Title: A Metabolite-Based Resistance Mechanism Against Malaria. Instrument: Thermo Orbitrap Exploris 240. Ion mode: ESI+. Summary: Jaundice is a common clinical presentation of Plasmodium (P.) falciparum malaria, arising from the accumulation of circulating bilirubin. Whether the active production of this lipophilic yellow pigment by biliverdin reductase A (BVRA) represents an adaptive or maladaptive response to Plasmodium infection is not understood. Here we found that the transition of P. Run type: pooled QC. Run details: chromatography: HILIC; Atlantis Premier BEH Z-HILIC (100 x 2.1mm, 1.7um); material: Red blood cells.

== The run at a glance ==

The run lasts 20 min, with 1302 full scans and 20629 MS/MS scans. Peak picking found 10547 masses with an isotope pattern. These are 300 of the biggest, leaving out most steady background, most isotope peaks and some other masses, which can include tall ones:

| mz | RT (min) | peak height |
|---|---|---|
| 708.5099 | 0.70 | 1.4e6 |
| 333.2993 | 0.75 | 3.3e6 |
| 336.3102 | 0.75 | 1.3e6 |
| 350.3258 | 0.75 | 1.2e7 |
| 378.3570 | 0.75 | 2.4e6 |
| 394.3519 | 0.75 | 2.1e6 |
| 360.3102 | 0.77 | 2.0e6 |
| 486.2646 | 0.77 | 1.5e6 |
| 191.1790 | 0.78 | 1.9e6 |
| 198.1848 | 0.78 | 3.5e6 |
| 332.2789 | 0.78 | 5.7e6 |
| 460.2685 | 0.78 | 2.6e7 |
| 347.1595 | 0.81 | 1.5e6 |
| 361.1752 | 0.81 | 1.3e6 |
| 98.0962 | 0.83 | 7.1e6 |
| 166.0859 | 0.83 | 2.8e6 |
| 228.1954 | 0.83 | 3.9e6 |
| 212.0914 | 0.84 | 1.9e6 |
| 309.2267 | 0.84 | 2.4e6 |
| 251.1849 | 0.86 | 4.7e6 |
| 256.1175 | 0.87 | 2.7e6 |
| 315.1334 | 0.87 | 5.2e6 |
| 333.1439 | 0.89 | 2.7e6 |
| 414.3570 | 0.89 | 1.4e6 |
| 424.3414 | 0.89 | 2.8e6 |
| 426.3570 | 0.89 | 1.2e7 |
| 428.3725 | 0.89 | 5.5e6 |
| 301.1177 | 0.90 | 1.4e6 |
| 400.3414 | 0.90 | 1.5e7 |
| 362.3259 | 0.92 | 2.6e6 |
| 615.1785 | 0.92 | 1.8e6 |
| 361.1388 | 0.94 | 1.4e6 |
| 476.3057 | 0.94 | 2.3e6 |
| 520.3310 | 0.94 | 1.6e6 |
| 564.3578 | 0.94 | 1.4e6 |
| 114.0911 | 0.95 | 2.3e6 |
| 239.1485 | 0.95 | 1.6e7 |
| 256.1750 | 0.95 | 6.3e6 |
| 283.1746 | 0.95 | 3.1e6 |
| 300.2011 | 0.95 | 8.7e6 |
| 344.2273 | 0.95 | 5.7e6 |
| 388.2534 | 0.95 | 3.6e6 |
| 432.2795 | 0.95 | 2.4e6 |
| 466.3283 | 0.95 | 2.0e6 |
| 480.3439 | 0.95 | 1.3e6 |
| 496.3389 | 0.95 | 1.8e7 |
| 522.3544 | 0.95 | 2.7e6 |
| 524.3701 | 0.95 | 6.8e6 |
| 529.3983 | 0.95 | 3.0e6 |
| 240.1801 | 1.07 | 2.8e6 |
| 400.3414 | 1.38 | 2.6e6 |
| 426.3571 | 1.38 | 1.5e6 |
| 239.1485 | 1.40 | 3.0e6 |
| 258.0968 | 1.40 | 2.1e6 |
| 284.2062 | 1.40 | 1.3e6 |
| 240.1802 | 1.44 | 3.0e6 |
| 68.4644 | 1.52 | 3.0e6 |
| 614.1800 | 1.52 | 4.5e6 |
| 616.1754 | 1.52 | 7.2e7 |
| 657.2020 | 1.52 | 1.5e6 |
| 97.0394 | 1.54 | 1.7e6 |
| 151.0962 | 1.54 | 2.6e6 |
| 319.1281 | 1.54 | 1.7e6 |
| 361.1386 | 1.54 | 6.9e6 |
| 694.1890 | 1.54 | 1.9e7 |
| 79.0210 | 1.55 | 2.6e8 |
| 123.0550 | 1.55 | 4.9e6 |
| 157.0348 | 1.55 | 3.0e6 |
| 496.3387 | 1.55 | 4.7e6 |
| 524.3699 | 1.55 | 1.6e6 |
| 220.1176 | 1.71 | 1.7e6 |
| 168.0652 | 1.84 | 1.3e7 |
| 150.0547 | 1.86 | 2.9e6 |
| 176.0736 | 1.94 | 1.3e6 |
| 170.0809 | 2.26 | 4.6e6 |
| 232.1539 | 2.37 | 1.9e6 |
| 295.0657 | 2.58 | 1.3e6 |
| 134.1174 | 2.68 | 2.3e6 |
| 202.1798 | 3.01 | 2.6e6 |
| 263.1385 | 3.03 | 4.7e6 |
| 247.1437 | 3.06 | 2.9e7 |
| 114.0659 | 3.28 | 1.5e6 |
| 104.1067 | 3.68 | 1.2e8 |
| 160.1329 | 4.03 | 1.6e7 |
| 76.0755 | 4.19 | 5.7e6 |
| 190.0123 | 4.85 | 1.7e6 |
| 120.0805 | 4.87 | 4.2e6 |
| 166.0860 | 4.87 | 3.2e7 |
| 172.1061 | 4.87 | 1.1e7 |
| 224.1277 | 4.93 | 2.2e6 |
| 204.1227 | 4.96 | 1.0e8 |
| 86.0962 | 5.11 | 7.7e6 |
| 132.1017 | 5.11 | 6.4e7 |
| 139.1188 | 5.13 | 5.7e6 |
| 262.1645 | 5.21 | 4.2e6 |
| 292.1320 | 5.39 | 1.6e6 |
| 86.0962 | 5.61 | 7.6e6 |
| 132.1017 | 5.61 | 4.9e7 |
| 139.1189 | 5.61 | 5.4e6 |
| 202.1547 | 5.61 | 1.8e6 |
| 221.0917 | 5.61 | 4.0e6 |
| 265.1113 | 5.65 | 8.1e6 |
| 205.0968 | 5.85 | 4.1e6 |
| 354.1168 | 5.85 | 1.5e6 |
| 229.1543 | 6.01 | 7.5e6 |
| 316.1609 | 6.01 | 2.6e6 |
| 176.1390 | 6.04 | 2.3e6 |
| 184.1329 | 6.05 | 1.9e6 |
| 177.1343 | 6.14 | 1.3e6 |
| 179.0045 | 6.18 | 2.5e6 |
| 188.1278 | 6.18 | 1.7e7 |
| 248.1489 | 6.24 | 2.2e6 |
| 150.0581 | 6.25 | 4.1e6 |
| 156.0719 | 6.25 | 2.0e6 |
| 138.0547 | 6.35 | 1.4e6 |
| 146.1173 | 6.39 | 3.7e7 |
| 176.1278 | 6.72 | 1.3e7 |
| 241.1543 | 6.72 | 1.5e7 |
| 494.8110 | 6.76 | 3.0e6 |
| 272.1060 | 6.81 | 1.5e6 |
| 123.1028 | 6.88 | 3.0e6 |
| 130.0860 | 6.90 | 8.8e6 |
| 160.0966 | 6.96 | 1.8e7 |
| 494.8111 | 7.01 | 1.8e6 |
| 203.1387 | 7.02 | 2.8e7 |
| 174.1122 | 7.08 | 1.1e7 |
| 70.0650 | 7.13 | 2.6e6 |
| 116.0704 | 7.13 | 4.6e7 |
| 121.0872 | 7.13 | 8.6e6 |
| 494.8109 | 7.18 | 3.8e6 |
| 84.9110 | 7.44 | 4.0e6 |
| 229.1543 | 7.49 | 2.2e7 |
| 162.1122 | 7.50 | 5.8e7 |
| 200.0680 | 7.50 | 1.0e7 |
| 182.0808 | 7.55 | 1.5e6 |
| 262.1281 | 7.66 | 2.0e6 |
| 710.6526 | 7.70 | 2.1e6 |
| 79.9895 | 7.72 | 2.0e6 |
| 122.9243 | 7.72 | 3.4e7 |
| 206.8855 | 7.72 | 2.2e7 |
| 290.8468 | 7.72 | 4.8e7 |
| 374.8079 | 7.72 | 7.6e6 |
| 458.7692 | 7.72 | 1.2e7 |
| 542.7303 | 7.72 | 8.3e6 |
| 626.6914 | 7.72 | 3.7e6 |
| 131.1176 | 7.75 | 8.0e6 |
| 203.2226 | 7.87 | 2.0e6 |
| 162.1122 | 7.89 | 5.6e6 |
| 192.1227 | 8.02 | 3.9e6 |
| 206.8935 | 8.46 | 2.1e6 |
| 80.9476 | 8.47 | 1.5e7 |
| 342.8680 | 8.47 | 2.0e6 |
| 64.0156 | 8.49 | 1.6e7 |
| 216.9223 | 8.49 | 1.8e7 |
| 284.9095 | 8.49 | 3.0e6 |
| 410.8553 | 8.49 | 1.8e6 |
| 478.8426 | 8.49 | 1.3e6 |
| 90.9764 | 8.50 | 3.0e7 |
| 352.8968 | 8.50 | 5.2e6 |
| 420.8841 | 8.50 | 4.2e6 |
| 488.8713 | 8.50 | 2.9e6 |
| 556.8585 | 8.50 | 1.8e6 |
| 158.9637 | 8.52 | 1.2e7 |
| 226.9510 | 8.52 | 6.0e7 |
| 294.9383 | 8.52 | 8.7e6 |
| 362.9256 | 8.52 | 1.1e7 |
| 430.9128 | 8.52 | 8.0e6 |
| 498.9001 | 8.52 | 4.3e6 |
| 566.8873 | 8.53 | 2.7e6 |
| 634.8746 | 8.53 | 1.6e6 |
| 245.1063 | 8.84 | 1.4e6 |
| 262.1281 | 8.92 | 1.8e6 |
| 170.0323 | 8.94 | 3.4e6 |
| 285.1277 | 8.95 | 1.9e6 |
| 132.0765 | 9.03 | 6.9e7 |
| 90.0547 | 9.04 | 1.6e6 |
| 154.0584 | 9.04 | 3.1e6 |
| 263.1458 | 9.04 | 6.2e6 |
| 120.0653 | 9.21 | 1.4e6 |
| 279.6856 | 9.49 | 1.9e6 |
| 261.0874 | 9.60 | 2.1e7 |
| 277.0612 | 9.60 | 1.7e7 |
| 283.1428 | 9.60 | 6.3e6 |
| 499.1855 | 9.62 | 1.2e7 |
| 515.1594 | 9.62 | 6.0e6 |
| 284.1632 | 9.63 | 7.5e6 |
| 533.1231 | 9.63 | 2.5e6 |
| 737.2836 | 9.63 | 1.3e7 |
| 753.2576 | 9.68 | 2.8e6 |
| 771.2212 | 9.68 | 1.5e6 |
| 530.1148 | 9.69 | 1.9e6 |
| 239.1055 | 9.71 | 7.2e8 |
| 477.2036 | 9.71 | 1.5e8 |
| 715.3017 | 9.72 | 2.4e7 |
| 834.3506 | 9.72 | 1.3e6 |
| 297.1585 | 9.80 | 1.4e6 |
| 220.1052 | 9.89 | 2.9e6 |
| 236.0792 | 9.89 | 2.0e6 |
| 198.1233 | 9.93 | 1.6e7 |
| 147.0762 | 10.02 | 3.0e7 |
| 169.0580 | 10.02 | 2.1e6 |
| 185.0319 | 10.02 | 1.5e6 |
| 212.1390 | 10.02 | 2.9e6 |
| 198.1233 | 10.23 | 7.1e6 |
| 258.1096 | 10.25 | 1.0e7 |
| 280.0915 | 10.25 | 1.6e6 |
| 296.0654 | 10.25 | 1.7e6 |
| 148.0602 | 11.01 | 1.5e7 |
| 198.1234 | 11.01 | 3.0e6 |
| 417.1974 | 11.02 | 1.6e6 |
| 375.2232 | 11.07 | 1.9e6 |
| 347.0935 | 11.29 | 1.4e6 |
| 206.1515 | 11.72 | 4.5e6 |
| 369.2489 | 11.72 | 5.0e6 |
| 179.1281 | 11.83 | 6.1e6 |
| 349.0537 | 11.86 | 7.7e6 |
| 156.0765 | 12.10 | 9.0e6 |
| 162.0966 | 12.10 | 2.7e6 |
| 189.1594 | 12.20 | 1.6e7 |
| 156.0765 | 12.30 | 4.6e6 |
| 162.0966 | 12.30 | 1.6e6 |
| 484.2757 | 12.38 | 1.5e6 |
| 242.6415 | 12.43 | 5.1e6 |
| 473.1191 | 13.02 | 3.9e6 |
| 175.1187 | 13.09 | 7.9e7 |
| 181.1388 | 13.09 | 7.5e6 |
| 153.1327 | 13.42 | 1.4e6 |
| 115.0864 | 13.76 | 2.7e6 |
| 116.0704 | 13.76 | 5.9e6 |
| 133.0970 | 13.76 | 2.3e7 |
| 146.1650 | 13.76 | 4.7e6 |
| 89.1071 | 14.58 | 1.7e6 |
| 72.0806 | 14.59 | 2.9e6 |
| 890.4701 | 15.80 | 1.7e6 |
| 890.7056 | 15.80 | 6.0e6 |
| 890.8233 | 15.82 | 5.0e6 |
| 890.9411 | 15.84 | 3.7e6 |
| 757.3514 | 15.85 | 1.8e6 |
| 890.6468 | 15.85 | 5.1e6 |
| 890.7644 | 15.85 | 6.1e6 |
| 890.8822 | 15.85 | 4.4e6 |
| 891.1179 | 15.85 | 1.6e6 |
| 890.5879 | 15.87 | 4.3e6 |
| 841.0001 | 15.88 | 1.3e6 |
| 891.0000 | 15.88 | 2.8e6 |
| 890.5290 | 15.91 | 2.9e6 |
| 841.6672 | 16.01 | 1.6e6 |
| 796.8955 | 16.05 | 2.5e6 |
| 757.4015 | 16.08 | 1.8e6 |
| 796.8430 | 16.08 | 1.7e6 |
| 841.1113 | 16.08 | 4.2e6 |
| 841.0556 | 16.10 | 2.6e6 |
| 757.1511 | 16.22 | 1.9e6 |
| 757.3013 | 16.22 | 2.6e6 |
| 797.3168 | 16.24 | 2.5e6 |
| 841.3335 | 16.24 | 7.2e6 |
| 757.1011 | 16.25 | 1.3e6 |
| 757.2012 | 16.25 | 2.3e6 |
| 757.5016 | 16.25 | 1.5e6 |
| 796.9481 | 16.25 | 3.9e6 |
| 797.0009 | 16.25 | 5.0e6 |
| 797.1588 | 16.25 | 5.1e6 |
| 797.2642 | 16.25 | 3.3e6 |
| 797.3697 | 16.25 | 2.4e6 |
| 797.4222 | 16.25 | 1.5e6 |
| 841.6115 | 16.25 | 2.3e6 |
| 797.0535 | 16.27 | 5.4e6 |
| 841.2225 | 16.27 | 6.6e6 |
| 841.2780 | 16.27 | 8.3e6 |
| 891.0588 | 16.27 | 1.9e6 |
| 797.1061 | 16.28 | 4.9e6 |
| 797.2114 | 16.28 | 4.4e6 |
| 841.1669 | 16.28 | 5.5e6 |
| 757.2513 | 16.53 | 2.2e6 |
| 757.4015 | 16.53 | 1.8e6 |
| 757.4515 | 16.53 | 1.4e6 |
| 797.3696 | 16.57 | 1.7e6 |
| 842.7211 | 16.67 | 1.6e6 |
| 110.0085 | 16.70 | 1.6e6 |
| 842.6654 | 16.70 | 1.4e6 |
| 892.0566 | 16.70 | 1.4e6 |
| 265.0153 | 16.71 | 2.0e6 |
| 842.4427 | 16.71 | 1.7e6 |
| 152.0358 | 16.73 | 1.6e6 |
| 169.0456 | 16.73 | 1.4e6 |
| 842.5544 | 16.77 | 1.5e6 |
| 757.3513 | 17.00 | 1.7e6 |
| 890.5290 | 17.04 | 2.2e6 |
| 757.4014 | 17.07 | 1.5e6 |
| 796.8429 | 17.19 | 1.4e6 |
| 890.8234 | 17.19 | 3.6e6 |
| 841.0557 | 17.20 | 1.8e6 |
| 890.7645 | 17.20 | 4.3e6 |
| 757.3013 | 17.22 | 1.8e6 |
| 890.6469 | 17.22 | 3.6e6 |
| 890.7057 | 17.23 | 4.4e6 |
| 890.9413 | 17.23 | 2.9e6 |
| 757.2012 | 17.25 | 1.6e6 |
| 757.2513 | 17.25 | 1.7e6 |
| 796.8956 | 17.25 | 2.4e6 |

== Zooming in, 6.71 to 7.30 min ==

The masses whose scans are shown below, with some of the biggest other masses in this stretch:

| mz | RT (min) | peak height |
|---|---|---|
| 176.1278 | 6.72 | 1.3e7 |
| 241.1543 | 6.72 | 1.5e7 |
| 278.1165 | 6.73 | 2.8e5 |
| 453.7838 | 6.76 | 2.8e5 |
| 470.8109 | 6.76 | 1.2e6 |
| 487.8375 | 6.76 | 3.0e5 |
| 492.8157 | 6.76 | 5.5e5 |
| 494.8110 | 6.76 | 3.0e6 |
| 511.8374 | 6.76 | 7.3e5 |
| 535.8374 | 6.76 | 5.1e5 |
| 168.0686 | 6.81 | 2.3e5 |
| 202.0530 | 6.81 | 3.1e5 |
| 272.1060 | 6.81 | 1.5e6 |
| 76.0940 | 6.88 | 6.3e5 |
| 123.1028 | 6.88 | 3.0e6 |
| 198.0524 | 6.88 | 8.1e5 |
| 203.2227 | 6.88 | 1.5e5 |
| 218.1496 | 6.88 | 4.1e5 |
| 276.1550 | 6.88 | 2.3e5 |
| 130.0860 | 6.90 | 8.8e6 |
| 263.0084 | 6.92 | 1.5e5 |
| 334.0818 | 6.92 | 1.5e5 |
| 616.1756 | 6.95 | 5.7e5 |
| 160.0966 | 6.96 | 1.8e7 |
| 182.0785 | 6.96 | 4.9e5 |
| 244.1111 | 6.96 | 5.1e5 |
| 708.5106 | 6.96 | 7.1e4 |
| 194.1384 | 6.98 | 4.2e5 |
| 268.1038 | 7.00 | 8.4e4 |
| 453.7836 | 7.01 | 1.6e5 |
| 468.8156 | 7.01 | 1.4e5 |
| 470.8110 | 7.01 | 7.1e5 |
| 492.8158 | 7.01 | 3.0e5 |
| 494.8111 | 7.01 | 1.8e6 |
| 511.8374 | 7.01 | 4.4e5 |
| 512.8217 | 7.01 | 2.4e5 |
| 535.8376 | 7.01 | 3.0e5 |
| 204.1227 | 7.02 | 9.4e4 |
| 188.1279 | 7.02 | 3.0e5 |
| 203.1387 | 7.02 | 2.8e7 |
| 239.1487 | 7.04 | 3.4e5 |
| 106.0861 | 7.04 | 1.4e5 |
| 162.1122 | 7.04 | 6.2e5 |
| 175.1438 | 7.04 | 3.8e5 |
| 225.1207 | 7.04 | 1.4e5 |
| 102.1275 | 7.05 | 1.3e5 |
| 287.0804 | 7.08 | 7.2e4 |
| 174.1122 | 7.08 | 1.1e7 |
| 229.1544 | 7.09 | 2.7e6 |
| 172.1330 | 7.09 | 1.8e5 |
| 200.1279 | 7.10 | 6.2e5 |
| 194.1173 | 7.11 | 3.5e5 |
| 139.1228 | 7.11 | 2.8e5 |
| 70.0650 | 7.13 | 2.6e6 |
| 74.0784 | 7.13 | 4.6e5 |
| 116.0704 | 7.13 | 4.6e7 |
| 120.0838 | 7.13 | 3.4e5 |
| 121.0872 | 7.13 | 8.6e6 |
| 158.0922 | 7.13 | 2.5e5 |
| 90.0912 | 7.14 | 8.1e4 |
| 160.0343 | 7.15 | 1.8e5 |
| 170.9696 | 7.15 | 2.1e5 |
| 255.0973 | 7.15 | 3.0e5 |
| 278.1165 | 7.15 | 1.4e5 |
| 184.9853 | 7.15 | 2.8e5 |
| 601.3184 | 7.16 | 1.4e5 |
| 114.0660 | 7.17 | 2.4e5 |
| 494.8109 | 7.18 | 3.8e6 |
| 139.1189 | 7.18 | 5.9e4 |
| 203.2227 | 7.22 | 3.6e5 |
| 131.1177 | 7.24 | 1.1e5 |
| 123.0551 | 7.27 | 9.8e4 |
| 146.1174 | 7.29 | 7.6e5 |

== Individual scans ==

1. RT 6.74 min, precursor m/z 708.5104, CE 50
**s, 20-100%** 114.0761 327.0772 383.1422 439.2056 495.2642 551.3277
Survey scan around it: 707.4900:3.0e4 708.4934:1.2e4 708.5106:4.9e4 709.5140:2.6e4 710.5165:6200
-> Formula candidates: C44H71NO4P+, score 0.19.

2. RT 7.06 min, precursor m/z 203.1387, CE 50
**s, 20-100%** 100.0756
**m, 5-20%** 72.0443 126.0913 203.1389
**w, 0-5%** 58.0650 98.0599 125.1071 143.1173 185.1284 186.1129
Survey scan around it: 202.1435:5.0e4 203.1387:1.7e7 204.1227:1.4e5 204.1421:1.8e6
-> [M+H]+ of C9H18N2O3; best candidate, uncertain: N-Acetylisoputreanine, CC(=O)NCCCNCCCC(=O)O. Confidence 0.68. Class: Carboxylic acids and derivatives.
Ranked candidates for C9H18N2O3 [M+H]+: N-Acetylisoputreanine, CC(=O)NCCCNCCCC(=O)O: 68%; none of these: 32%
Annotated peaks: 72.0443: C3H6NO+ (C6H13NO2 lost); 100.0756: C5H10NO+ (C4H9NO2 lost); 126.0913: C7H12NO+ (C2H7NO2 lost); 203.1389: C9H19N2O3+ precursor

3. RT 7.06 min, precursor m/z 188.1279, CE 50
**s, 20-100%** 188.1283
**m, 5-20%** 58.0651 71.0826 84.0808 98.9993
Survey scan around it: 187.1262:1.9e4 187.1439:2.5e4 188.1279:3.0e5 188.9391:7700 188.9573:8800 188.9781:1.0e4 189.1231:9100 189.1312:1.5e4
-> Ion C9H18NO3+, likely [M+H]+ of C9H17NO3; structure open. Confidence 0.70.
Annotated peaks: 58.0651: C3H8N+ (C6H10O3 lost); 84.0808: C5H10N+ (C4H8O3 lost); 188.1283: C9H18NO3+ precursor

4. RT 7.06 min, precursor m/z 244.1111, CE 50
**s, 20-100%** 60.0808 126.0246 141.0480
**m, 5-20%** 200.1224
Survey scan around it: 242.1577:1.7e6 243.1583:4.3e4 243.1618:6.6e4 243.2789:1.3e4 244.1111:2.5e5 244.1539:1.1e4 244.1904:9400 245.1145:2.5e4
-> [M+H]+ of C10H17N3O2S, probably S-methyl-ergothioneine, CSc1ncc(CC(C(=O)[O-])[N+](C)(C)C)[nH]1. Confidence 0.81. Class: Carboxylic acids and derivatives.
Ranked candidates for C10H17N3O2S [M+H]+: S-methyl-ergothioneine, CSc1ncc(CC(C(=O)[O-])[N+](C)(C)C)[nH]1: 81%; none of these: 19%
Annotated peaks: 60.0808: C3H10N+ protonated trimethylamine; 126.0246: C5H6N2S+•; 141.0480: C6H9N2S+ (C4H9NO2 lost)

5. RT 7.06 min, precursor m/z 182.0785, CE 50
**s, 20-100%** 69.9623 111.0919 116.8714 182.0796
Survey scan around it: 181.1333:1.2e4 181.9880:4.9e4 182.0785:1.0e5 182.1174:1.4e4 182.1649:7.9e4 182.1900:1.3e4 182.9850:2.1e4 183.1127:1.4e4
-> Ion formula probably C7H13NNaO3+. A better scan would help confirm this. Much of the strong signal is not assigned to this ion. The spectrum may be mixed.

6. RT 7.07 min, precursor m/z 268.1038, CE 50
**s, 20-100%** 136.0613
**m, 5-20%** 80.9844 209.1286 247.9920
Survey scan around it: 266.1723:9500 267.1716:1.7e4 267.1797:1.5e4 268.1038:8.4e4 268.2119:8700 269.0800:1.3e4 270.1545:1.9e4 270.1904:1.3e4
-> Ion formula probably C10H14N5O4+. Confidence 0.71.
Ranked candidates for C10H13N5O4 [M+H]+: 2-(hydroxymethyl)-5-(2-imino-1H-purin-9-yl)oxolane-3,4-diol, N=c1nc2c(c[nH]1)ncn2C1OC(CO)C(O)C1O: 14%; Adenosine, Nc1ncnc2c1ncn2C1OC(CO)C(O)C1O: 5%; none of these: 81%
Annotated peaks: 136.0613: C5H6N5+ (C5H8O4 lost)

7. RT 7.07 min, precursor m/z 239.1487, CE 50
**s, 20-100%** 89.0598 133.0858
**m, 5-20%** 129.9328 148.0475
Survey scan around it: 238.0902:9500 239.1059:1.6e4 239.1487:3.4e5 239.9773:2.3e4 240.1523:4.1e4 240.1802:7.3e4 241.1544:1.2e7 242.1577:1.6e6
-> [M+H]+ of C10H22O6; best candidate, uncertain: pentaethylene glycol, OCCOCCOCCOCCOCCO. Confidence 0.60.
Ranked candidates for C10H22O6 [M+H]+: pentaethylene glycol, OCCOCCOCCOCCOCCO: 60%; none of these: 40%
Annotated peaks: 89.0598: C4H9O2+ (C6H14O4 lost); 133.0858: C6H13O3+ (C4H10O3 lost)

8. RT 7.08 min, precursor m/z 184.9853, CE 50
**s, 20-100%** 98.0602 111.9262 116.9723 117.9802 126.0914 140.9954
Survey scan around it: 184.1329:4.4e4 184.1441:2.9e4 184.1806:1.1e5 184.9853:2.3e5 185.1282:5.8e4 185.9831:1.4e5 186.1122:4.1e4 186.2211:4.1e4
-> Reads as inorganic or metal-containing ion. A better scan would help confirm this. Confidence 0.78.

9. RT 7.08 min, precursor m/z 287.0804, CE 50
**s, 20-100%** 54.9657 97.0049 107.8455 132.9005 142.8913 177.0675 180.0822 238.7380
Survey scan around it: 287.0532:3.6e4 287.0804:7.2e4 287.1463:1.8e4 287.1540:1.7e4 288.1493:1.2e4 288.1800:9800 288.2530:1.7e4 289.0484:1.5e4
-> Ion C9H21O6P2+, likely [M+H]+ of C9H20O6P2; structure open. A better scan would help confirm this. Confidence 0.74.
Ranked candidates for C9H20O6P2 [M+H]+: CCC1(COP(C)(=O)OC)COP(C)(=O)OC1: 37%; none of these: 63%
Annotated peaks: 97.0049: CH6O3P+ (C8H15O3P lost); 177.0675: C7H14O3P+ (C2H7O3P lost)

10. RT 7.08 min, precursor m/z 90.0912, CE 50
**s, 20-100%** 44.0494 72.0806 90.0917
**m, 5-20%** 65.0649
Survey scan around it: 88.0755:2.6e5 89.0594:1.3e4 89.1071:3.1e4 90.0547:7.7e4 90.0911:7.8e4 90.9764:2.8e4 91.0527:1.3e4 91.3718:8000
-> Ion C4H12NO+, likely [M+H]+ of C4H11NO; structure open. Confidence 0.87.
Ranked candidates for C4H11NO [M+H]+: Dimethylethanolamine, CN(C)CCO: 41%; 2-(ethylamino)ethanol, CCNCCO: 8%; propan-2-yloxymethanamine, CC(C)OCN: 3%; none of these: 48%
Annotated peaks: 44.0494: C2H6N+ (C2H6O lost); 72.0806: C4H10N+ (H2O lost); 90.0917: C4H12NO+ precursor

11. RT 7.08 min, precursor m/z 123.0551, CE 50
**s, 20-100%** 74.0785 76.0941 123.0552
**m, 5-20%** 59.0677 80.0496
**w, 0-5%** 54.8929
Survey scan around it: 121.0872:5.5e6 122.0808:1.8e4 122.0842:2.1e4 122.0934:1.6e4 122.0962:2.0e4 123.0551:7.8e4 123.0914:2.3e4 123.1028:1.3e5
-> Ion formula probably C6H7N2O+. May be an in-source fragment. Much of the strong signal is not assigned to this ion. The spectrum may be mixed.

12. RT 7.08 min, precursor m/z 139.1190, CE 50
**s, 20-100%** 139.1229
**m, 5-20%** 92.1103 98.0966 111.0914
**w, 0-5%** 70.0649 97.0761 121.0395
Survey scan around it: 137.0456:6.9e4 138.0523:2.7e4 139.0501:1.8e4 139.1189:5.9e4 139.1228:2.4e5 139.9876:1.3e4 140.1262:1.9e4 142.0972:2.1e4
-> Not annotated. The spectrum may be mixed.

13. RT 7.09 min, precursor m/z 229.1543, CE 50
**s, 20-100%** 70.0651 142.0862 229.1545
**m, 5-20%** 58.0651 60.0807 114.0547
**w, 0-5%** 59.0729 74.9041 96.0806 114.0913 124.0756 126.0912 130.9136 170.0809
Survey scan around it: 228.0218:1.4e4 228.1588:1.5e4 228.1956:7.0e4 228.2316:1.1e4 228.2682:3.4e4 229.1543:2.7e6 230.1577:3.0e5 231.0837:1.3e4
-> [M]+ of C11H21N2O3; best candidate, uncertain: Tmap, CC(C(=O)N1CCCC1C(=O)[O-])[N+](C)(C)C. Confidence 0.70. Class: Carboxylic acids and derivatives.
Ranked candidates for C11H20N2O3 [M]+: Tmap, CC(C(=O)N1CCCC1C(=O)[O-])[N+](C)(C)C: 70%; none of these: 30%
Annotated peaks: 58.0651: C3H8N+ (C8H13NO3 lost); 60.0807: C3H10N+ (C8H11NO3 lost); 70.0651: C4H8N+ (C7H13NO3 lost); 114.0547: C5H8NO2+ (C6H13NO lost); 114.0913: C6H12NO+ (C5H9NO2 lost); 124.0756: C7H10NO+ (C4H11NO2 lost); 142.0862: C7H12NO2+ (C4H9NO lost); 229.1545: C11H21N2O3+ precursor

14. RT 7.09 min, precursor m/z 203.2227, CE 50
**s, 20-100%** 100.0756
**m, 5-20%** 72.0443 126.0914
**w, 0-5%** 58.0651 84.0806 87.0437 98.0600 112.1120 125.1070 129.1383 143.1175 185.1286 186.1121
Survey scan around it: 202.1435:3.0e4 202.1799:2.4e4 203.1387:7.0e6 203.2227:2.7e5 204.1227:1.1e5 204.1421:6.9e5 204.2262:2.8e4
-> Ion formula probably C10H27N4+. The spectrum may be mixed.

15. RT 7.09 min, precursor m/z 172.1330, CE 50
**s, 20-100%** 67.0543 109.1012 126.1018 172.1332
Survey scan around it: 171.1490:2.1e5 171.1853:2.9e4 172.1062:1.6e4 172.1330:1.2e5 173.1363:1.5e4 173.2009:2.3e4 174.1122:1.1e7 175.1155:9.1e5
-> Ion formula C9H18NO2+; adduct and structure open. Confidence 1.00. Class: Carboxylic acids and derivatives.
Annotated peaks: 67.0543: C5H7+ (C4H11NO2 lost); 109.1012: C8H13+ (CH5NO2 lost); 172.1332: C9H18NO2+ precursor

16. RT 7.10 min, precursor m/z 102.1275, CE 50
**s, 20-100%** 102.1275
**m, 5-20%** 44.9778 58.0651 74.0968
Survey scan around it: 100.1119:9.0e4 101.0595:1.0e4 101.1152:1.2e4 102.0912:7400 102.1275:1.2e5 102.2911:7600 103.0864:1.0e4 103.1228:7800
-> Ion C6H16N+, likely [M+H]+ of C6H15N; structure open. Confidence 0.80. Class: Organonitrogen compounds.
Ranked candidates for C6H15N [M+H]+: Triethylamine, CCN(CC)CC: 41%; hexylamine, CCCCCCN: 22%; 1,3-Dimethylbutylamine, CC(C)CC(C)N: 5%; none of these: 32%
Annotated peaks: 58.0651: C3H8N+ (C3H8 lost); 74.0968: C4H12N+ (C2H4 lost); 102.1275: C6H16N+ precursor

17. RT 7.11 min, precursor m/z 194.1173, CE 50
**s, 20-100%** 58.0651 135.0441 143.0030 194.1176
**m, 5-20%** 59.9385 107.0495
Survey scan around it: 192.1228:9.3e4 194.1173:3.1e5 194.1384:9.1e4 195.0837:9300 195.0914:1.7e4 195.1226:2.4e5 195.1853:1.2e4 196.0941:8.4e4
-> Losses from the precursor: C3H9N to 135.0441. Small ions: 107.0495 C7H7O+, 58.0651 C3H8N+.

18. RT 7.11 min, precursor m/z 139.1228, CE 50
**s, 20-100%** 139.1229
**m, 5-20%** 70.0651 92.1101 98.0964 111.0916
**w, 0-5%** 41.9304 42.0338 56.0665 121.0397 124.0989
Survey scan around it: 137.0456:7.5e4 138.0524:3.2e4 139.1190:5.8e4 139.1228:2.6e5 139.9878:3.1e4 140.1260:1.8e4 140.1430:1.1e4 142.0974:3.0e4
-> Ion formula C8H15N2+; adduct and structure open. Confidence 1.00.
Annotated peaks: 42.0338: C2H4N+ (C6H11N lost); 70.0651: C4H8N+ (C4H7N lost); 98.0964: C6H12N+ (C2H3N lost); 111.0916: C6H11N2+ (C2H4 lost); 139.1229: C8H15N2+ precursor

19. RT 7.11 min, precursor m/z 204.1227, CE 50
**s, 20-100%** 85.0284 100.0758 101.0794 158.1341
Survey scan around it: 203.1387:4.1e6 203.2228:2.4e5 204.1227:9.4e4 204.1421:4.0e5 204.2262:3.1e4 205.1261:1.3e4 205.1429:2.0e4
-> Ion formula C9H18NO4+; adduct and structure open. Confidence 1.00. The spectrum may be mixed.
Annotated peaks: 85.0284: C4H5O2+ (C5H13NO2 lost); 100.0758: C5H10NO+ (C4H8O3 lost)

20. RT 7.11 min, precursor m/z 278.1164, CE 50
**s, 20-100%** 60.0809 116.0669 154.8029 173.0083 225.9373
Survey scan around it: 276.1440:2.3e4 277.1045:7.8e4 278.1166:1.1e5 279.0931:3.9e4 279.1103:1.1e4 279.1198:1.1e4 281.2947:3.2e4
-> Ion formula C10H20N3O4S+; adduct and structure open. A better scan would help confirm this. Much of the strong signal is not assigned to this ion.

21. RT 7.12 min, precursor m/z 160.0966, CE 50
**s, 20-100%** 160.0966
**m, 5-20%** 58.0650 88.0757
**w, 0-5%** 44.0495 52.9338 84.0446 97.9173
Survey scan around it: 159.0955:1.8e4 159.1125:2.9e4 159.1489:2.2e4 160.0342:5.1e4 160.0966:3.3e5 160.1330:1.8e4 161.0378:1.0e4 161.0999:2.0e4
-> [M+H]+ of C7H13NO3, probably Betonicine, C[N+]1(C)CC(O)CC1C(=O)[O-]. Confidence 0.86.
Ranked candidates: Betonicine, C[N+]1(C)CC(O)CC1C(=O)[O-] as [M+H]+: 86%; 4-hydroxy-1,1-dimethyl-3-pyrrolidin-1-iumcarboxylic acid, C[N+]1(C)CC(O)C(C(=O)O)C1 as [M]+: 5%; none of these: 9%
Annotated peaks: 44.0495: C2H6N+ (C5H8O3 lost); 58.0650: C3H8N+ dimethyliminium; 84.0446: C4H6NO+ (C3H8O2 lost); 88.0757: C4H10NO+ (C3H4O2 lost); 160.0966: C7H14NO3+ precursor

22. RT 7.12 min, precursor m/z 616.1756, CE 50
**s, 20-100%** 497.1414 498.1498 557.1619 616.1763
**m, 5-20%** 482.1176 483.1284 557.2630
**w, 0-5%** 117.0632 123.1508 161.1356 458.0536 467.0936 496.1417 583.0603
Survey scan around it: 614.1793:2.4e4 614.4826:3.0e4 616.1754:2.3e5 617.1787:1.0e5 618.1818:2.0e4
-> Formula candidates: C24H36NNaO14P+, score 0.31.

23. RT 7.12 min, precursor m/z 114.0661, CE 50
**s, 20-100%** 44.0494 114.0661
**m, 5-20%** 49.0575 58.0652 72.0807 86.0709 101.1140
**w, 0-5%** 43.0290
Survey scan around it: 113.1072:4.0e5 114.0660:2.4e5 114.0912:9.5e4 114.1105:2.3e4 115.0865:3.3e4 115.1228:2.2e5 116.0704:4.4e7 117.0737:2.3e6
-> [M+H]+ of C4H7N3O, probably Creatinine, CN1CC(=O)NC1=N. Confidence 0.86. Class: Carboxylic acids and derivatives.
Ranked candidates for C4H7N3O [M+H]+: Creatinine, CN1CC(=O)NC1=N: 86%; none of these: 14%
Annotated peaks: 44.0494: C2H6N+ (C2H2N2O lost); 58.0652: C3H8N+ (CN2O lost); 86.0709: C3H8N3+ (CO lost); 114.0661: C4H8N3O+ precursor

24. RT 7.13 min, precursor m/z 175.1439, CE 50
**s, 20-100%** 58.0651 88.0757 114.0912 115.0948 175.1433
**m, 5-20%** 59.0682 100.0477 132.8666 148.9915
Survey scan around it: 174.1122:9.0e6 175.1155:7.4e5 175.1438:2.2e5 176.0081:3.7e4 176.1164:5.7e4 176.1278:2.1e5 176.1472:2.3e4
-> Ion formula C8H19N2O2+; adduct and structure open. The spectrum may be mixed.

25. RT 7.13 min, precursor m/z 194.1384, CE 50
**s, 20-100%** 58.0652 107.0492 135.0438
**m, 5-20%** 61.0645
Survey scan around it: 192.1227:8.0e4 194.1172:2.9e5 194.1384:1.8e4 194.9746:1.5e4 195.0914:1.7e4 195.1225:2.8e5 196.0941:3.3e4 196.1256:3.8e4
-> Ion formula C8H20NO4+; adduct and structure open. A better scan would help confirm this. Much of the strong signal is not assigned to this ion. The spectrum may be mixed.

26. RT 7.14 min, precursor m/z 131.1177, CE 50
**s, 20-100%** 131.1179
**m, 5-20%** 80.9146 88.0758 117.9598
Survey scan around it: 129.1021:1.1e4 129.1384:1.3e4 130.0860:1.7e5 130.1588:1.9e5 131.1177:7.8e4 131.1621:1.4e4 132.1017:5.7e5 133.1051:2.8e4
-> Ion formula probably C6H15N2O+.

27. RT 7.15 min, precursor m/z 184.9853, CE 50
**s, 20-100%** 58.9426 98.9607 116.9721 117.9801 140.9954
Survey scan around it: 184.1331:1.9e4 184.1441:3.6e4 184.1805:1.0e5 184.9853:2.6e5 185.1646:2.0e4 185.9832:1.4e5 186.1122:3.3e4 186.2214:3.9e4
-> Reads as inorganic or metal-containing ion. Confidence 0.80.

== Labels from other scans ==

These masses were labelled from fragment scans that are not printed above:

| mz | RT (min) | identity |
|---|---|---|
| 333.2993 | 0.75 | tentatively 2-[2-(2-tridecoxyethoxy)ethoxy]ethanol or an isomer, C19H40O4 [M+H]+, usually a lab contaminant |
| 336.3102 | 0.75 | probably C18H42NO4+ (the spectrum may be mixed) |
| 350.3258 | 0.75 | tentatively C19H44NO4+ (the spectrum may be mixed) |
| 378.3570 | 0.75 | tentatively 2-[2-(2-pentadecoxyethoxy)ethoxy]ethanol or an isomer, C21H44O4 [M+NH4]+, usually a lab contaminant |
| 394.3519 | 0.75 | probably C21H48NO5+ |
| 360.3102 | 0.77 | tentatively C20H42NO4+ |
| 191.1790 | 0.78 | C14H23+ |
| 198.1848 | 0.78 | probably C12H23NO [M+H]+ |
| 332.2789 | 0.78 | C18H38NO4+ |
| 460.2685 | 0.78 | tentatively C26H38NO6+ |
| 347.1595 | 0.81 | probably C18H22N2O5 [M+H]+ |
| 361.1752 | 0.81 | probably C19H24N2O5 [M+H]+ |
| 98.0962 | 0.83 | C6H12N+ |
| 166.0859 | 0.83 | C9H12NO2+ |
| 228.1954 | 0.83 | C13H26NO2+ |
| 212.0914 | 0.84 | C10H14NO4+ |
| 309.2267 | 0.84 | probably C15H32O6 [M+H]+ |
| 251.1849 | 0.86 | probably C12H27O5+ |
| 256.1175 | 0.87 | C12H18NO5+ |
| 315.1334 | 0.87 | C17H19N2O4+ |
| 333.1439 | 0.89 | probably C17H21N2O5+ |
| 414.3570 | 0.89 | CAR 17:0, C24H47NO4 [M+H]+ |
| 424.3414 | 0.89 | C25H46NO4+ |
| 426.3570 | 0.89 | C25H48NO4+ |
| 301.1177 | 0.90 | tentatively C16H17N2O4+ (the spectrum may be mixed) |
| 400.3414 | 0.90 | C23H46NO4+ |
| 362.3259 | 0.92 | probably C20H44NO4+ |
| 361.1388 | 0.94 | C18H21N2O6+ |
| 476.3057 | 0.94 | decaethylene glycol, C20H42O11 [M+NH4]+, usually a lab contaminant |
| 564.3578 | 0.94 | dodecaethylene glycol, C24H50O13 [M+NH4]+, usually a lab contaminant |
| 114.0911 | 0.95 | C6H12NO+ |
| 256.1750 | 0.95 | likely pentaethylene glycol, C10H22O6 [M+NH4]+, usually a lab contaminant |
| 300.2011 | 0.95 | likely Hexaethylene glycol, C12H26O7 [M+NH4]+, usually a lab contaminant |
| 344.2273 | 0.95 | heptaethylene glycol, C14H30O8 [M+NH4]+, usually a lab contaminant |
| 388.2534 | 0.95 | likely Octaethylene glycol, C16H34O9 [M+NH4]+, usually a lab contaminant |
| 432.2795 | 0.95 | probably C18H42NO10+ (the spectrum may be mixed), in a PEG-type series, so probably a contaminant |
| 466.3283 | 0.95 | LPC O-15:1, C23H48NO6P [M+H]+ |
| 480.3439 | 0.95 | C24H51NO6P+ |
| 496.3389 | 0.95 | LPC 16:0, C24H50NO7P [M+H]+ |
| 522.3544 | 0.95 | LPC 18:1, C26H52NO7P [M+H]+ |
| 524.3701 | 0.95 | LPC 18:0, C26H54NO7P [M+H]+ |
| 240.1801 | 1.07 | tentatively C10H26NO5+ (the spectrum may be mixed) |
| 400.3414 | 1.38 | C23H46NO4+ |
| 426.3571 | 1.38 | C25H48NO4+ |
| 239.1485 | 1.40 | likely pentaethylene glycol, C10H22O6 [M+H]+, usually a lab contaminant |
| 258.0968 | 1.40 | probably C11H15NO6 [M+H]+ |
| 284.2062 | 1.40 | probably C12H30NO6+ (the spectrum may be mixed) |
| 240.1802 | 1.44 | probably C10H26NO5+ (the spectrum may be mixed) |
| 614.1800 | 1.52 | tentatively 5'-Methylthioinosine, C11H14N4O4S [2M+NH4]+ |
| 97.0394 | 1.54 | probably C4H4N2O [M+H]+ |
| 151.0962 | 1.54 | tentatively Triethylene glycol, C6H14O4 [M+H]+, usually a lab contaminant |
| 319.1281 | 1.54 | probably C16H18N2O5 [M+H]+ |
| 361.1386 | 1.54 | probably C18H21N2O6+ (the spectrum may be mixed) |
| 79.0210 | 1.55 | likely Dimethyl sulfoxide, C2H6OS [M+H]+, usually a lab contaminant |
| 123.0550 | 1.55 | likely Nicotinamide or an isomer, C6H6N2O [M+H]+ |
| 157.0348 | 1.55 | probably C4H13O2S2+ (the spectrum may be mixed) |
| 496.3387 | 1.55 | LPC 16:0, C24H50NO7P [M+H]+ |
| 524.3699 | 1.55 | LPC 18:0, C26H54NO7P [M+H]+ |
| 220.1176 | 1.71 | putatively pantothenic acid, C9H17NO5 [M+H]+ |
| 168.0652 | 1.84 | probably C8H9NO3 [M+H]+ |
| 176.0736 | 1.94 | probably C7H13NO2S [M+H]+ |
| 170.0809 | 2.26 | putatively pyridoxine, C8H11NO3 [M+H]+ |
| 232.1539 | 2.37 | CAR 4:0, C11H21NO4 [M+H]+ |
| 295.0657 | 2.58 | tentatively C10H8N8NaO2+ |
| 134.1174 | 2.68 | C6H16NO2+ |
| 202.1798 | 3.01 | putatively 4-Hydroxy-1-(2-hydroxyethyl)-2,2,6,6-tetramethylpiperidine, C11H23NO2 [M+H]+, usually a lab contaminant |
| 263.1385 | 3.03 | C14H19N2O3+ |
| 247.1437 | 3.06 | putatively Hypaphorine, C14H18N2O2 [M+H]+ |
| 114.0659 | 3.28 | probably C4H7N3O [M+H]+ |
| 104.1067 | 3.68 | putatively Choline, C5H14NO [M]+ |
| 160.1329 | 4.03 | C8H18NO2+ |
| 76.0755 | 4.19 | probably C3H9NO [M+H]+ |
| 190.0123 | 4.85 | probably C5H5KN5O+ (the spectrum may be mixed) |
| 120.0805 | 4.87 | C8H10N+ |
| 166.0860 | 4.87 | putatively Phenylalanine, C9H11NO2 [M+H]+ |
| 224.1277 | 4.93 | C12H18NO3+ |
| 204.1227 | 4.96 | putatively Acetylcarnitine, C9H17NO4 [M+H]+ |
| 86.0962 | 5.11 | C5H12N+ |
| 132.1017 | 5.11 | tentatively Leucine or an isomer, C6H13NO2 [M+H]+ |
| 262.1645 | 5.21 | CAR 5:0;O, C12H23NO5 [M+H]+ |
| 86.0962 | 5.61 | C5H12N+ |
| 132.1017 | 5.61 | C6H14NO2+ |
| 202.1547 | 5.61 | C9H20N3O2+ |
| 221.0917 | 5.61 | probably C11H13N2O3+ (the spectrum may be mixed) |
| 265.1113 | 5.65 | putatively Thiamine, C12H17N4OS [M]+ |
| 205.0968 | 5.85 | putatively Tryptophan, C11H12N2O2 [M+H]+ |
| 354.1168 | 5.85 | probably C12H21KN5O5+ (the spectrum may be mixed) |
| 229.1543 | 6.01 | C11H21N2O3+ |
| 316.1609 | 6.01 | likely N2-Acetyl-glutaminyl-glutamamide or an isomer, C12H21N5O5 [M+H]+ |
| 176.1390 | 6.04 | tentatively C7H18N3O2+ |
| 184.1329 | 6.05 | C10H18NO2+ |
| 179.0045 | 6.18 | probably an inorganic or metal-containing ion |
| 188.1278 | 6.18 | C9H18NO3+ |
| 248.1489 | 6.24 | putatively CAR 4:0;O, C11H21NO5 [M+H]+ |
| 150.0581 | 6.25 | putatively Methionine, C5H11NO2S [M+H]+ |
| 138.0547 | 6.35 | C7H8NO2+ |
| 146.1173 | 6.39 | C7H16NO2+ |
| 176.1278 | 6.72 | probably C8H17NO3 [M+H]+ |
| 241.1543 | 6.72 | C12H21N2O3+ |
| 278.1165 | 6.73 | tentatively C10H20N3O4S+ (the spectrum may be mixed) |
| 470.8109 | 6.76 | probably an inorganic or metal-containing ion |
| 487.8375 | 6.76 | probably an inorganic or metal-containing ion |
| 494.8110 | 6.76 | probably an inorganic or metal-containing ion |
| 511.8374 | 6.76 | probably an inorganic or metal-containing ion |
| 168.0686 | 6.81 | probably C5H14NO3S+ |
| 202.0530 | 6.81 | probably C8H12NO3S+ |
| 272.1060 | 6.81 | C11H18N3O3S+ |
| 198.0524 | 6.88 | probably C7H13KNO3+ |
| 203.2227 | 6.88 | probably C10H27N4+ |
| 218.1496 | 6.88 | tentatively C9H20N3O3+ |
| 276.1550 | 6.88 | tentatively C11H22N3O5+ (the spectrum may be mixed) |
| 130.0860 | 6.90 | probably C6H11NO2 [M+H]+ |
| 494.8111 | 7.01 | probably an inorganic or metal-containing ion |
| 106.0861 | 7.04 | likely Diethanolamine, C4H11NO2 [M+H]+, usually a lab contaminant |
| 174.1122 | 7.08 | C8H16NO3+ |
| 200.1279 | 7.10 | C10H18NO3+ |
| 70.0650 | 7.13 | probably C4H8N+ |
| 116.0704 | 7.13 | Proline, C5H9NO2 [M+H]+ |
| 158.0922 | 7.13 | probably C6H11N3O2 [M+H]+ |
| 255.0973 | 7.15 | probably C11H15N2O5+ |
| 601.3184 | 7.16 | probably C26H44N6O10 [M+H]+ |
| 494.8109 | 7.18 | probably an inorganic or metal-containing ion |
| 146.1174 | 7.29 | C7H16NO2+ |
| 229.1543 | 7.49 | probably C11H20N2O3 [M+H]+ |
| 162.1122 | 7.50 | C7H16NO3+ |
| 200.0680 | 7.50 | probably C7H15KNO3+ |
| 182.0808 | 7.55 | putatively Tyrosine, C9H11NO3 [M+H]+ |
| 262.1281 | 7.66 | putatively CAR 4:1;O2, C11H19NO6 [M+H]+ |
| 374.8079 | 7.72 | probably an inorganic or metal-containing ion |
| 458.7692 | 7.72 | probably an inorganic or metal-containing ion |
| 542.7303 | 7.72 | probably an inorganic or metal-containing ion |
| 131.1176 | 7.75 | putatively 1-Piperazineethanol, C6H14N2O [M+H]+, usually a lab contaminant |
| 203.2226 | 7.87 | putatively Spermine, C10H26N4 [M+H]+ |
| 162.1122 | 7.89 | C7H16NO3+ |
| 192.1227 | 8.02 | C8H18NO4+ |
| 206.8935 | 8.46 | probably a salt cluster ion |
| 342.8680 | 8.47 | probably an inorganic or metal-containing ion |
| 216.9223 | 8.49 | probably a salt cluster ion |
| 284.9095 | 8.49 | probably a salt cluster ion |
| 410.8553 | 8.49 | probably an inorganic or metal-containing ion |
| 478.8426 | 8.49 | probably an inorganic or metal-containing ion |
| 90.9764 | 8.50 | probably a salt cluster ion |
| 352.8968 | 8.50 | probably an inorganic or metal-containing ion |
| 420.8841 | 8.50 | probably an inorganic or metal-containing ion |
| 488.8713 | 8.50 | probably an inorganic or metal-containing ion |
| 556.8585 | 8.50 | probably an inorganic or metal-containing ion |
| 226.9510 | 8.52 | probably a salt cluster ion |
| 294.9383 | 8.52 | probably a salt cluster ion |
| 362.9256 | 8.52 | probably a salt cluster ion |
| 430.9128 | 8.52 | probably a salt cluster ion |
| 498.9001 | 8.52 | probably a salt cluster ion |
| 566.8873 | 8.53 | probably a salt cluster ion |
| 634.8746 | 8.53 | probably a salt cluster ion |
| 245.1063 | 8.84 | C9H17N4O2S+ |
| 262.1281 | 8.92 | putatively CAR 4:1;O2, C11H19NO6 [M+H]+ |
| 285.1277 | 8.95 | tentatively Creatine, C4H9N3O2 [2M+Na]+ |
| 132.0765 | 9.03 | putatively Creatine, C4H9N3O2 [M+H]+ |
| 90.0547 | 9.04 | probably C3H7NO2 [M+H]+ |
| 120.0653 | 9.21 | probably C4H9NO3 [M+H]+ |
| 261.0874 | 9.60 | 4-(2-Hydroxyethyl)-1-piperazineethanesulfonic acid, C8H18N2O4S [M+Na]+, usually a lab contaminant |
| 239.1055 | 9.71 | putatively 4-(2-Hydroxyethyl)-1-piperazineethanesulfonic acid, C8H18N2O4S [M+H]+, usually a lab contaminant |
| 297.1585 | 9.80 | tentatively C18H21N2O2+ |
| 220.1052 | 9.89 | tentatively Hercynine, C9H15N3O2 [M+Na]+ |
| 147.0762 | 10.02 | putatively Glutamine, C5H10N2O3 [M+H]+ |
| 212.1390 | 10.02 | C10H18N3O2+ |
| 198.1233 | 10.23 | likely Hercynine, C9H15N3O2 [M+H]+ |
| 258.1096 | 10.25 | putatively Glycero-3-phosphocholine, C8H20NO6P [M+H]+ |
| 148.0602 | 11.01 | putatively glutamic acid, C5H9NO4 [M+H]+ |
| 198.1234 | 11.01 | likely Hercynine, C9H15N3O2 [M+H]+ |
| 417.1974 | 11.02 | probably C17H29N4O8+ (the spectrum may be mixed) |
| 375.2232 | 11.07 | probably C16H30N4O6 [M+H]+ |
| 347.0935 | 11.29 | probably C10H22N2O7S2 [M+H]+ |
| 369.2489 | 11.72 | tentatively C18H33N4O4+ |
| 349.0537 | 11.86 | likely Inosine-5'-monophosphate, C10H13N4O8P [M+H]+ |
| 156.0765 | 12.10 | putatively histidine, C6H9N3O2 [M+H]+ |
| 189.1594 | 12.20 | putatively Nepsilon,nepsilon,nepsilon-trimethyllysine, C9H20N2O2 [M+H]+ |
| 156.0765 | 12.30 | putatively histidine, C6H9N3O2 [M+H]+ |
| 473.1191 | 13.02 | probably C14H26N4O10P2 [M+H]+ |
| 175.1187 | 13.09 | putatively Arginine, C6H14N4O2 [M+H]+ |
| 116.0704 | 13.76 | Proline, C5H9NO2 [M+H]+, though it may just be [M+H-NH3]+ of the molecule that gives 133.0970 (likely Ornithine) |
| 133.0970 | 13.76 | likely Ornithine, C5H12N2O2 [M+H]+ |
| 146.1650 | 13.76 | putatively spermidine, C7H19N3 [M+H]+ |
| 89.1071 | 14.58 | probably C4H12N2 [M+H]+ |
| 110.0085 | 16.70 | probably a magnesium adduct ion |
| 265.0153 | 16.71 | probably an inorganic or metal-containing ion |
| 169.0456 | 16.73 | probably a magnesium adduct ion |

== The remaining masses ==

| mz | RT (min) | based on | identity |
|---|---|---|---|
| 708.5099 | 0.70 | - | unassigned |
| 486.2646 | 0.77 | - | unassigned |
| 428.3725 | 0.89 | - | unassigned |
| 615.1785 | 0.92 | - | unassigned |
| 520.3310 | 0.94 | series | probably a PEG-type polymer or detergent, one of a series with steps of C2H4O |
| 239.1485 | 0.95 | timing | probably [M+H]+ of the molecule that gives 256.1750 (likely pentaethylene glycol), usually a lab contaminant |
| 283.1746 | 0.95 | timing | probably [M+H]+ of the molecule that gives 300.2011 (likely Hexaethylene glycol), usually a lab contaminant |
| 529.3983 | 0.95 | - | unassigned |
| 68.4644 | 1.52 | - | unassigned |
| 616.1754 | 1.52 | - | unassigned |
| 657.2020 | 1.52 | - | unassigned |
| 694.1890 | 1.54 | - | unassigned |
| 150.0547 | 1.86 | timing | probably [M+H-H2O]+ of the molecule that gives 168.0652 (C8H9NO3) |
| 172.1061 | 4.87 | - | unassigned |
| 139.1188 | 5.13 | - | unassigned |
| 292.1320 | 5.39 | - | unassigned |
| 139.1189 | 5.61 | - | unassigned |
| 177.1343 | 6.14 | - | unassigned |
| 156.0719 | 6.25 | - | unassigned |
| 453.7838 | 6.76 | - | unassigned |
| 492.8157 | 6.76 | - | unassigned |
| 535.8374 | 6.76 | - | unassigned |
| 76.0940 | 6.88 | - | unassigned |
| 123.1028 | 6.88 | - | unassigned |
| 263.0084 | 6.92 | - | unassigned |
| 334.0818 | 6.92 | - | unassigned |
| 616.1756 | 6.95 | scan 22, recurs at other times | unassigned (perhaps background, or a peak's tail) |
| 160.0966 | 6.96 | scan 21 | likely Betonicine, C7H13NO3 [M+H]+ |
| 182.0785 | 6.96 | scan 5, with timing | probably [M+Na]+ of the molecule that gives 160.0966 (likely Betonicine) |
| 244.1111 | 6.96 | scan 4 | likely S-methyl-ergothioneine, C10H17N3O2S [M+H]+ |
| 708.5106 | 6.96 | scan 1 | unassigned |
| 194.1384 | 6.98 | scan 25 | probably C8H20NO4+ (the spectrum may be mixed) |
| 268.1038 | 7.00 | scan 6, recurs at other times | tentatively C10H14N5O4+ (perhaps background, or a peak's tail) |
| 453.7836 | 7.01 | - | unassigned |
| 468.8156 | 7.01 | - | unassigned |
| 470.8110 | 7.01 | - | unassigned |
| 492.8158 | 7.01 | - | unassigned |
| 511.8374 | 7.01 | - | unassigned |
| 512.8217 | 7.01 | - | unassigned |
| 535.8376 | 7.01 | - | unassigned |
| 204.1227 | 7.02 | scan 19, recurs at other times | C9H18NO4+ (the spectrum may be mixed) (perhaps background, or a peak's tail) |
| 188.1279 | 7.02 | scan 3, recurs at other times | probably C9H17NO3 [M+H]+ (perhaps background, or a peak's tail) |
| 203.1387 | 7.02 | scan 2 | tentatively N-Acetylisoputreanine, C9H18N2O3 [M+H]+ |
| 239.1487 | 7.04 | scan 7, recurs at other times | tentatively pentaethylene glycol, C10H22O6 [M+H]+, usually a lab contaminant (perhaps background, or a peak's tail) |
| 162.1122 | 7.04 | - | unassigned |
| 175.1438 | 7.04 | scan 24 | probably C8H19N2O2+ (the spectrum may be mixed) |
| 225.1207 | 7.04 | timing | probably [M+Na]+ of the molecule that gives 203.1387 (tentatively N-Acetylisoputreanine) |
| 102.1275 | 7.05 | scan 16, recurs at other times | probably C6H15N [M+H]+ (perhaps background, or a peak's tail) |
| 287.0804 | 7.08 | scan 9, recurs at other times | probably C9H20O6P2 [M+H]+ (perhaps background, or a peak's tail) |
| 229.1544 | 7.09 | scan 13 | tentatively Tmap, C11H21N2O3 [M]+ |
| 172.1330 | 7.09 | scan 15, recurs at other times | C9H18NO2+ (perhaps background, or a peak's tail) |
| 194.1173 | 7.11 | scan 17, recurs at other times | unassigned (perhaps background, or a peak's tail) |
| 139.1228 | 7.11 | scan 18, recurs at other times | C8H15N2+ (perhaps background, or a peak's tail) |
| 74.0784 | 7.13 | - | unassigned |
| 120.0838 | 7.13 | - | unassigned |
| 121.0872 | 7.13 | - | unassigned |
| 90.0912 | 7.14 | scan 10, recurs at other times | probably C4H11NO [M+H]+ (perhaps background, or a peak's tail) |
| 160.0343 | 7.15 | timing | probably [M+2Na-H]+ of the molecule that gives 116.0704 (Proline) |
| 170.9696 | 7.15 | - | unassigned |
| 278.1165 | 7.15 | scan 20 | probably C10H20N3O4S+ (the spectrum may be mixed) |
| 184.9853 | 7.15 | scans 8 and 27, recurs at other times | probably an inorganic or metal-containing ion (perhaps background, or a peak's tail) |
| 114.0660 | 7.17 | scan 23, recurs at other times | likely Creatinine, C4H7N3O [M+H]+ (perhaps background, or a peak's tail) |
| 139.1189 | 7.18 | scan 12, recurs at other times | unassigned (perhaps background, or a peak's tail) |
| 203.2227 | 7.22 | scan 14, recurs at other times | tentatively C10H27N4+ (the spectrum may be mixed) (perhaps background, or a peak's tail) |
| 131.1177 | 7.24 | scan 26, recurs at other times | tentatively C6H15N2O+ (perhaps background, or a peak's tail) |
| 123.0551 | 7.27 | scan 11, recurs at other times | tentatively C6H7N2O+ (the spectrum may be mixed) (perhaps background, or a peak's tail) |
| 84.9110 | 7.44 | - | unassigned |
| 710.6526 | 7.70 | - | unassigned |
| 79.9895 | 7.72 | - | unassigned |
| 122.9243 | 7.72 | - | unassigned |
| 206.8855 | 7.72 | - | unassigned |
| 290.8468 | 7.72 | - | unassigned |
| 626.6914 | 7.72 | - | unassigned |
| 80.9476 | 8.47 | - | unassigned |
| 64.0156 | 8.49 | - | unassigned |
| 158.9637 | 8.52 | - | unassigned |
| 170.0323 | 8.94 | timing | probably [M+K]+ of the molecule that gives 285.1277 (tentatively Creatine) |
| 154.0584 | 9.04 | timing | probably [M+Na]+ of the molecule that gives 132.0765 (putatively Creatine) |
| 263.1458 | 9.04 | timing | probably [2M+H]+ of the molecule that gives 132.0765 (putatively Creatine) |
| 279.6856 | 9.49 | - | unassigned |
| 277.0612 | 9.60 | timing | probably [M+K]+ of the molecule that gives 261.0874 (C8H18N2O4S), usually a lab contaminant |
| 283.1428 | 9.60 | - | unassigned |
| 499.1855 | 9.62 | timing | probably [2M+Na]+ of the molecule that gives 261.0874 (C8H18N2O4S), usually a lab contaminant |
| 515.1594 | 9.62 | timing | probably [2M+K]+ of the molecule that gives 261.0874 (C8H18N2O4S), usually a lab contaminant |
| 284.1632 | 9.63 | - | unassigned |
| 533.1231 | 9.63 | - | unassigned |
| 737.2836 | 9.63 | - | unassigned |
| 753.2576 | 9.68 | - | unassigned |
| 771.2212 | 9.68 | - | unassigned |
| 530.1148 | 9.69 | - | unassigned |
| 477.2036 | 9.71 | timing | probably [2M+H]+ of the molecule that gives 239.1055 (C8H18N2O4S), usually a lab contaminant |
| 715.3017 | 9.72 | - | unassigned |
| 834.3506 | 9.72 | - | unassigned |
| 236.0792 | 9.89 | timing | probably [M+K]+ of the molecule that gives 220.1052 (tentatively Hercynine) |
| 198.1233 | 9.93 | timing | probably [M+H]+ of the molecule that gives 220.1052 (tentatively Hercynine) |
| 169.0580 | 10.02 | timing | probably [M+Na]+ of the molecule that gives 147.0762 (putatively Glutamine) |
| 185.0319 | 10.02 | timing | probably [M+K]+ of the molecule that gives 147.0762 (putatively Glutamine) |
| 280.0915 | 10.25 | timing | probably [M+Na]+ of the molecule that gives 258.1096 (putatively Glycero-3-phosphocholine) |
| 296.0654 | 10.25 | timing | probably [M+K]+ of the molecule that gives 258.1096 (putatively Glycero-3-phosphocholine) |
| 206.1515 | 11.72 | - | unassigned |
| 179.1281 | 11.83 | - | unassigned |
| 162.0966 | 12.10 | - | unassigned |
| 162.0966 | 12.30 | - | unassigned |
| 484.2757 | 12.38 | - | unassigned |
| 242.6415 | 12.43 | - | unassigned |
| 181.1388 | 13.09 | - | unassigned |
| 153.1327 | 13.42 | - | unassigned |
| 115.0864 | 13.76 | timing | probably [M+H-H2O]+ of the molecule that gives 133.0970 (likely Ornithine) |
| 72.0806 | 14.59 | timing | probably [M+H-NH3]+ of the molecule that gives 89.1071 (C4H12N2) |
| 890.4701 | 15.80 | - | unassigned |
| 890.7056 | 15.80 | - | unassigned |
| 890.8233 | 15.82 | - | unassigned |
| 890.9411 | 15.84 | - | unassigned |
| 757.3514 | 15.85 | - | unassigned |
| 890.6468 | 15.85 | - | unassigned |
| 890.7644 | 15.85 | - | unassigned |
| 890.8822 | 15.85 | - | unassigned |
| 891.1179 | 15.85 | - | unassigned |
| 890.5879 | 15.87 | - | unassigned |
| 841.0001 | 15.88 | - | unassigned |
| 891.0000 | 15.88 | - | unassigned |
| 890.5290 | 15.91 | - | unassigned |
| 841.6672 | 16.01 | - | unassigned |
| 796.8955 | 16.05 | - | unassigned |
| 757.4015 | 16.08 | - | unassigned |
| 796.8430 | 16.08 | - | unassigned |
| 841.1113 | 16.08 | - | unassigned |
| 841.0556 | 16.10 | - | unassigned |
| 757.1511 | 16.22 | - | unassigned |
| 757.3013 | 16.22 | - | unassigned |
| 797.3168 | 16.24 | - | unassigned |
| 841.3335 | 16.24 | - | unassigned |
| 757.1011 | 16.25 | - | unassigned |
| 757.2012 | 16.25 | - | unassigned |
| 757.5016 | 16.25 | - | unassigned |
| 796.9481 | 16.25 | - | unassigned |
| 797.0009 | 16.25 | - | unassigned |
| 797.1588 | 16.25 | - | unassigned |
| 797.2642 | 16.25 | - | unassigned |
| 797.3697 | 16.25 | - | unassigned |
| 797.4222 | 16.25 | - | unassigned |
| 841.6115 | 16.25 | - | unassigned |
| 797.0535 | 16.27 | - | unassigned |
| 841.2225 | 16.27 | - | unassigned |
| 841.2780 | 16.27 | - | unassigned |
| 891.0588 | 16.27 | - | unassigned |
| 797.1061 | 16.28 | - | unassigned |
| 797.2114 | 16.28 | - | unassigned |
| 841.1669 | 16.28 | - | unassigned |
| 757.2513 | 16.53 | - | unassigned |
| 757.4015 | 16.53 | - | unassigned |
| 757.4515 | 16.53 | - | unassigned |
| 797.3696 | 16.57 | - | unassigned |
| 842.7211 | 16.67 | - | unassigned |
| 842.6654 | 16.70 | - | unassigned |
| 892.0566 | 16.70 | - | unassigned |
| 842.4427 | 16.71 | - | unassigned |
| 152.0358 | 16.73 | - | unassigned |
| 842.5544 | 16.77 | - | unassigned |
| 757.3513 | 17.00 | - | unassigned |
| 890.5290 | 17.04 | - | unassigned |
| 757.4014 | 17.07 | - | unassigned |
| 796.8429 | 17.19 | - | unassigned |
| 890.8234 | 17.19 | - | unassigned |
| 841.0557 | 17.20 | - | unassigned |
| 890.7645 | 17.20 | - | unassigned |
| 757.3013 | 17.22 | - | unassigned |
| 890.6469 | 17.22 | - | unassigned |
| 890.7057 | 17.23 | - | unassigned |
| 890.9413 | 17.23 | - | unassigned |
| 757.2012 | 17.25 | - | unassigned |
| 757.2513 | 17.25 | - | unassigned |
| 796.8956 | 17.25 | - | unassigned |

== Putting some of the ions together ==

- At 0.95 min, 2 masses probably come from one molecule, likely Hexaethylene glycol (C12H26O7), usually a lab contaminant: 300.2011 [M+NH4]+ and 283.1746 [M+H]+.
- At 0.95 min, 2 masses probably come from one molecule, likely pentaethylene glycol (C10H22O6), usually a lab contaminant: 256.1750 [M+NH4]+ and 239.1485 [M+H]+.
- At 1.84 min, 2 masses probably come from one molecule, C8H9NO3: 168.0652 [M+H]+ and 150.0547 [M+H-H2O]+.
- At 6.96 min, 2 masses probably come from one molecule, likely Betonicine (C7H13NO3): 160.0966 [M+H]+ and 182.0785 [M+Na]+.
- At 7.02 min, 2 masses probably come from one molecule, tentatively N-Acetylisoputreanine (C9H18N2O3): 203.1387 [M+H]+ and 225.1207 [M+Na]+.
- At 7.13 min, 2 masses probably come from one molecule, Proline (C5H9NO2): 116.0704 [M+H]+ and 160.0343 [M+2Na-H]+.
- At 8.95 min, 2 masses probably come from one molecule, tentatively Creatine (C4H9N3O2): 285.1277 [2M+Na]+ and 170.0323 [M+K]+.
- At 9.03 min, 3 masses probably come from one molecule, putatively Creatine (C4H9N3O2): 132.0765 [M+H]+, 154.0584 [M+Na]+ and 263.1458 [2M+H]+.
- At 9.60 min, 4 masses probably come from one molecule, 4-(2-Hydroxyethyl)-1-piperazineethanesulfonic acid (C8H18N2O4S), usually a lab contaminant: 261.0874 [M+Na]+, 277.0612 [M+K]+, 499.1855 [2M+Na]+ and 515.1594 [2M+K]+.
- At 9.71 min, 2 masses probably come from one molecule, putatively 4-(2-Hydroxyethyl)-1-piperazineethanesulfonic acid (C8H18N2O4S), usually a lab contaminant: 239.1055 [M+H]+ and 477.2036 [2M+H]+.
- At 9.89 min, 3 masses probably come from one molecule, tentatively Hercynine (C9H15N3O2): 220.1052 [M+Na]+, 198.1233 [M+H]+ and 236.0792 [M+K]+.
- At 10.02 min, 3 masses probably come from one molecule, putatively Glutamine (C5H10N2O3): 147.0762 [M+H]+, 169.0580 [M+Na]+ and 185.0319 [M+K]+.
- At 10.25 min, 3 masses probably come from one molecule, putatively Glycero-3-phosphocholine (C8H20NO6P): 258.1096 [M+H]+, 280.0915 [M+Na]+ and 296.0654 [M+K]+.
- At 13.76 min, 2 masses probably come from one molecule, likely Ornithine (C5H12N2O2): 133.0970 [M+H]+ and 115.0864 [M+H-H2O]+.
- At 14.58 min, 2 masses probably come from one molecule, C4H12N2: 89.1071 [M+H]+ and 72.0806 [M+H-NH3]+.